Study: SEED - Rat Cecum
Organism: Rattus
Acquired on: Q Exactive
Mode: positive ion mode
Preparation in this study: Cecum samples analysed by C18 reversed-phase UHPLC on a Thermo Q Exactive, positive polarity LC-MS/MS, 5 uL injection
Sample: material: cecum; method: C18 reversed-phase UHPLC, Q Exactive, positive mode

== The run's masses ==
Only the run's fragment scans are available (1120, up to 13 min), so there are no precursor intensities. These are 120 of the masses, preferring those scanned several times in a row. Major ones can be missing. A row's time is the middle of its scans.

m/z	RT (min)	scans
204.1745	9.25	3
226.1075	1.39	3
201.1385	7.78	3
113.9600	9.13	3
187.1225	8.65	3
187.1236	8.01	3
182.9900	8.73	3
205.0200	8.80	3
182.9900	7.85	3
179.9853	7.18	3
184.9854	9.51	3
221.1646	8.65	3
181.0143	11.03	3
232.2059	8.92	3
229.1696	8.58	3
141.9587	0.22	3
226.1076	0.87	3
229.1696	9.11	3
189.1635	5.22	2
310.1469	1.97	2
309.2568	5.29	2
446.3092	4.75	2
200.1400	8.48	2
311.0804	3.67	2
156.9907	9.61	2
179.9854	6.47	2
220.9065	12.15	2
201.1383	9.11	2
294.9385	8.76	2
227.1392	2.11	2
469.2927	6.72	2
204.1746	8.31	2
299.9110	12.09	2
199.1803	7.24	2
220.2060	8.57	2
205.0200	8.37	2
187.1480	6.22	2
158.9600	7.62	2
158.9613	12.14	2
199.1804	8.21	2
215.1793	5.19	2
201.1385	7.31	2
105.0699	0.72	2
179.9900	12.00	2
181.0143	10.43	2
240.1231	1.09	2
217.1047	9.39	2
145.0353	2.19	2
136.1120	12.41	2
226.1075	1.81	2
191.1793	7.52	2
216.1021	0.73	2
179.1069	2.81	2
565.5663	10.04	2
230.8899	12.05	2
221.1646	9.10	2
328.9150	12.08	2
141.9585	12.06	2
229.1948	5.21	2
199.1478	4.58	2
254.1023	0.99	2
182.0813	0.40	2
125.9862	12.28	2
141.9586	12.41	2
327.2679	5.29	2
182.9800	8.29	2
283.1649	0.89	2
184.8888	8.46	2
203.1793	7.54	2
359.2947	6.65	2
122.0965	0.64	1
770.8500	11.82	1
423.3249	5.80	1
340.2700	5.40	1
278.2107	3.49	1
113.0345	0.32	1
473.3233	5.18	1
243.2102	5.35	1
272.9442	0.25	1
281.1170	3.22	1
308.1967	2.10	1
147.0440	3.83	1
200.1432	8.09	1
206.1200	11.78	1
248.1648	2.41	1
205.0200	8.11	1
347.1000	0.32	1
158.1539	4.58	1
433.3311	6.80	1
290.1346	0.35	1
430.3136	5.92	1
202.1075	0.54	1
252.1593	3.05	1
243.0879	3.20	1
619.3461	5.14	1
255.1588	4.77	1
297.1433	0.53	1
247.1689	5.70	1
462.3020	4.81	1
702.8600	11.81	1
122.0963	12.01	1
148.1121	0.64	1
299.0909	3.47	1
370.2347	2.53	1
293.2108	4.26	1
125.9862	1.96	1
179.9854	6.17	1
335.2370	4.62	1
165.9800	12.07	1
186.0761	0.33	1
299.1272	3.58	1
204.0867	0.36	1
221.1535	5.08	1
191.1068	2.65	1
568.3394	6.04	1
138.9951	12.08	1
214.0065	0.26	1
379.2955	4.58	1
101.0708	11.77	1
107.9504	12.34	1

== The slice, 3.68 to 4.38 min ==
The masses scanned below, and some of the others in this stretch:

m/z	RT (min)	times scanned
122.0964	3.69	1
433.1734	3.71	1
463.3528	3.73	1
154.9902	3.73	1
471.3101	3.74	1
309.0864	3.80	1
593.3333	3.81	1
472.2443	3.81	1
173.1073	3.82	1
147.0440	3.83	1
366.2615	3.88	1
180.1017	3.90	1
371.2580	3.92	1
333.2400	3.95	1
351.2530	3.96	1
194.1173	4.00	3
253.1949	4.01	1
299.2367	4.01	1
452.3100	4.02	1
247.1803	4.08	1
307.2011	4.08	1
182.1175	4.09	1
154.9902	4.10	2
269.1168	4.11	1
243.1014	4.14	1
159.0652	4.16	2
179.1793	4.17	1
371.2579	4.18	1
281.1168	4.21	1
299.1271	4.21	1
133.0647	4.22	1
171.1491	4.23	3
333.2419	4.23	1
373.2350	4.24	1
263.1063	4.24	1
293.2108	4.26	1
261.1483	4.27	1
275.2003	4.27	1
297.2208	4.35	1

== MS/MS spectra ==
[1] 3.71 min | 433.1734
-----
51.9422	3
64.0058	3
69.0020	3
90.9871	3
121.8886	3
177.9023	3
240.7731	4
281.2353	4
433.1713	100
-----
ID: Best ion formula, uncertain: C23H26N2NaO5+. A better scan would help confirm this.

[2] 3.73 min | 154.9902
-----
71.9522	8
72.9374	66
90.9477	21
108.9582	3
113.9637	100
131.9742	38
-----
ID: Reads as inorganic or metal-containing ion.

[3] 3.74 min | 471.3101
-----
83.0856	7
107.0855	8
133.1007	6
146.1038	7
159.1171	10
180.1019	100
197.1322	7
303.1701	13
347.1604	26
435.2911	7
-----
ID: Fragments with one fitting formula: 159.1171 C12H15+, 133.1007 C10H13+, 107.0855 C8H11+, 83.0856 C6H11+.

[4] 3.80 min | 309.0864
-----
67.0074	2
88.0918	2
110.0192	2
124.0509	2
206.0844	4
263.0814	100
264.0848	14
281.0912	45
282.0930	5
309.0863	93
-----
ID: Likely Flazin, O=C(O)c1cc2c([nH]c3ccccc32)c(-c2ccc(CO)o2)n1 (C17H12N2O4, [M+H]+).
Peak assignments:
  309.0863 C17H13N2O4+ (precursor)
  281.0912 C16H13N2O3+ (CO lost)
  263.0814 C16H11N2O2+ (CH2O2 lost)
Structure candidates for C17H12N2O4 [M+H]+, most likely first:
  0.75 Flazin, O=C(O)c1cc2c([nH]c3ccccc32)c(-c2ccc(CO)o2)n1
  0.25 something else

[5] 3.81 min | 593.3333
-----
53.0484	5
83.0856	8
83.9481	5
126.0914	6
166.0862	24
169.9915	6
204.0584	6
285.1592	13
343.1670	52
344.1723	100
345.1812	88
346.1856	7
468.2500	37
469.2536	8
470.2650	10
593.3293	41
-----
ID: C33H45N4O6+; most likely C33H44N4O6 as [M+H]+. No structure assigned. Likely class: Tetrapyrroles and derivatives.
Peak assignments:
  593.3293 C33H45N4O6+ (precursor)
  470.2650 C26H36N3O5+
  468.2500 C26H34N3O5+
  345.1812 C19H25N2O4+
  344.1723 C19H24N2O4+•
  343.1670 C22H21N3O+•
  285.1592 C17H21N2O2+
  166.0862 C9H12NO2+
  126.0914 C7H12NO+
  83.0856 C6H11+
Structure candidates for C33H44N4O6 [M+H]+, most likely first:
  0.12 CCC1=C(C)C(=O)NC1CC1=NC(=Cc2[nH]c(CC3NC(=O)C(CC)C3C)c(C)c2CCC(=O)O)C(CCC(=O)O)=C1C (in silico)
  0.04 CCC=C(C)C(Cc1[nH]c(C=C2N=C(CC3NC(=O)C(C)=C3CC)C(C)=C2CCC(=O)O)c(CCC(=O)O)c1C)NC=O
  0.84 something else

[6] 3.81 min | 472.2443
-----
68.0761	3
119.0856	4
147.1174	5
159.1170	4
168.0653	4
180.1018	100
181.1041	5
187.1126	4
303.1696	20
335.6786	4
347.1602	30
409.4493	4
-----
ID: Fragments with one fitting formula: 147.1174 C11H15+. Formula candidates: C25H34N3O6+ 0.42.

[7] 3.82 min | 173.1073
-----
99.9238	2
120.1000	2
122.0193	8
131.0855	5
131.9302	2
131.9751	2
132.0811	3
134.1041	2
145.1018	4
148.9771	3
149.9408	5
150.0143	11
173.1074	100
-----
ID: Reads as inorganic or metal-containing ion. A better scan would help confirm this.

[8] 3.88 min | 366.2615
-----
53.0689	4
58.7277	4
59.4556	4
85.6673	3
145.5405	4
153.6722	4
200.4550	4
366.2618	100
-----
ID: Best ion formula, uncertain: C19H37NNaO4+. A better scan would help confirm this.

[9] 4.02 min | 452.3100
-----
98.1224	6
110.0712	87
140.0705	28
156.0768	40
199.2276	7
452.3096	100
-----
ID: Ion formula C24H42N3O5+; adduct and structure open. A better scan would help confirm this.
Peak assignments:
  452.3096 C24H42N3O5+ (precursor)
  156.0768 C6H10N3O2+
  140.0705 C7H10NO2+
  110.0712 C5H8N3+

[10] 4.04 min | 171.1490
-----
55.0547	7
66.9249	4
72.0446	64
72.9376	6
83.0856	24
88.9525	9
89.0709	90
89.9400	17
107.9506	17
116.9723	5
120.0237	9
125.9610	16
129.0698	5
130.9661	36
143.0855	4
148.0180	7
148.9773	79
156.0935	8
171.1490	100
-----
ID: [M+H]+ of C9H18N2O; best candidate, uncertain: 3-Cyclohexyl-1,1-dimethylurea, CN(C)C(=O)NC1CCCCC1.
Peak assignments:
  171.1490 C9H19N2O+ (precursor)
  89.0709 C3H9N2O+ (C6H10 lost)
  83.0856 C6H11+ (C3H8N2O lost)
  72.0446 C3H6NO+ (C6H13N lost)
  55.0547 C4H7+
Structure candidates for C9H18N2O [M+H]+, most likely first:
  0.59 3-Cyclohexyl-1,1-dimethylurea, CN(C)C(=O)NC1CCCCC1
  0.41 something else

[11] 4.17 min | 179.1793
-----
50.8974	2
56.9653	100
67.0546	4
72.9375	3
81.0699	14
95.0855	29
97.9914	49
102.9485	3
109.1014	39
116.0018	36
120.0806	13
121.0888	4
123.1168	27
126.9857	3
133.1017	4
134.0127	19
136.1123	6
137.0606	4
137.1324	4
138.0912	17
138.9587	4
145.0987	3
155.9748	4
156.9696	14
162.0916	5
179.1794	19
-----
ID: Neutral losses: C4H8 to 123.1168. Fragments with one fitting formula: 123.1168 C9H15+, 109.1014 C8H13+, 95.0855 C7H11+, 81.0699 C6H9+.

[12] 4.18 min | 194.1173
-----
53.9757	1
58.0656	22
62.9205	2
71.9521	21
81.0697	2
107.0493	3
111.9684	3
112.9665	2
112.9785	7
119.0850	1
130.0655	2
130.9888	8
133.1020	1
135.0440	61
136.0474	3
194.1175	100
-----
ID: C11H16NO2+; most likely C11H16NO2 as [M]+. No structure assigned.
Peak assignments:
  194.1175 C11H16NO2+ (precursor)
  135.0440 C8H7O2+ (C3H9N lost)
  107.0493 C7H7O+ (C4H9NO lost)
  58.0656 C3H8N+
Structure candidates for C11H16NO2 [M]+, most likely first:
  0.48 (4-carboxyphenyl)methyl-trimethylazanium, C[N+](C)(C)Cc1ccc(C(=O)O)cc1
  0.03 (3-carboxyphenyl)methyl-trimethylazanium, C[N+](C)(C)Cc1cccc(C(=O)O)c1
  0.49 something else

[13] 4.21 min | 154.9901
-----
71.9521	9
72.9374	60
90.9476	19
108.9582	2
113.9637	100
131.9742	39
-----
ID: Reads as inorganic or metal-containing ion.

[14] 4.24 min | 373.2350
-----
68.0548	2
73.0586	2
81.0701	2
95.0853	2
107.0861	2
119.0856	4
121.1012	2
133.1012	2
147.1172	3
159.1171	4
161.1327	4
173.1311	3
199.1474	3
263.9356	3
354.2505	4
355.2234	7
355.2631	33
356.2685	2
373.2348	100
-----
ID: Best ion formula, uncertain: C21H34NaO4+.

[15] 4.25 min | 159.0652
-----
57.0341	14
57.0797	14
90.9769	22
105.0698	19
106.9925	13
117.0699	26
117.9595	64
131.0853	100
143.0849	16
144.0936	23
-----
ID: Best ion formula, uncertain: C7H11O4+. A better scan would help confirm this.

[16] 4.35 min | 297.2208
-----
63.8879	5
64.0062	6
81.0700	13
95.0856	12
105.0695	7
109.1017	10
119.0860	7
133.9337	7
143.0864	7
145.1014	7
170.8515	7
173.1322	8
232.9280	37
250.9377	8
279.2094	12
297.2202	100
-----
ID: Best ion formula, uncertain: C21H29O+.

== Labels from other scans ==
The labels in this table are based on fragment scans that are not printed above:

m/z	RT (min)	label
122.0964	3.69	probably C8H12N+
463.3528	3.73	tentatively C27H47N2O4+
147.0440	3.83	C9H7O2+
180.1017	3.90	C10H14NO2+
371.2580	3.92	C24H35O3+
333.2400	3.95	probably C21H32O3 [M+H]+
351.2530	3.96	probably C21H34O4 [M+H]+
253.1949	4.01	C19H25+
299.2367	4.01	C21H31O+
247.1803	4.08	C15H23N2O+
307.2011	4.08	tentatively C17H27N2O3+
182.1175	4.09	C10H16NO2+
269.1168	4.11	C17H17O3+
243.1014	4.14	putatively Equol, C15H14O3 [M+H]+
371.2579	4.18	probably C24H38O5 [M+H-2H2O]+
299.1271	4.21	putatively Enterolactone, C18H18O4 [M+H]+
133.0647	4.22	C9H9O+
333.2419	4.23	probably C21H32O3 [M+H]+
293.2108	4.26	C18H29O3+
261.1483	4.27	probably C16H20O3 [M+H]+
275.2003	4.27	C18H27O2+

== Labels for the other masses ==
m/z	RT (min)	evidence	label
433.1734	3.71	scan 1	tentatively C23H26N2NaO5+
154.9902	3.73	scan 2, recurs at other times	probably an inorganic or metal-containing ion (perhaps background, or a peak's tail)
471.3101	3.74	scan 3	not assigned
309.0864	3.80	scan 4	likely Flazin, C17H12N2O4 [M+H]+
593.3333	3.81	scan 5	probably C33H44N4O6 [M+H]+
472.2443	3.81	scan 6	not assigned
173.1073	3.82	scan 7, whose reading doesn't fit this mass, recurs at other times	not assigned (perhaps background, or a peak's tail)
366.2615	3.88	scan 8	tentatively C19H37NNaO4+
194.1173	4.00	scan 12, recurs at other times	probably C11H16NO2 [M]+ (perhaps background, or a peak's tail)
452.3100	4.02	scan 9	probably C24H42N3O5+
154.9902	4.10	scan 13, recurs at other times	probably an inorganic or metal-containing ion (perhaps background, or a peak's tail)
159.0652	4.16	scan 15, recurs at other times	tentatively C7H11O4+ (perhaps background, or a peak's tail)
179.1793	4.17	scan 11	not assigned
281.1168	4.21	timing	probably [M+H-H2O]+ of the molecule that gives 299.1271 (putatively Enterolactone)
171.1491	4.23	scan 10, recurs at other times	tentatively 3-Cyclohexyl-1,1-dimethylurea, C9H18N2O [M+H]+ (perhaps background, or a peak's tail)
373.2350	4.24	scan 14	tentatively C21H34NaO4+
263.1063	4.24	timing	probably [M+H-2H2O]+ of the molecule that gives 299.1271 (putatively Enterolactone)
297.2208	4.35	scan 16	tentatively C21H29O+

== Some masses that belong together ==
- At 4.21 min, 3 masses probably come from one molecule, putatively Enterolactone (C18H18O4): 299.1271 [M+H]+, 281.1168 [M+H-H2O]+ and 263.1063 [M+H-2H2O]+.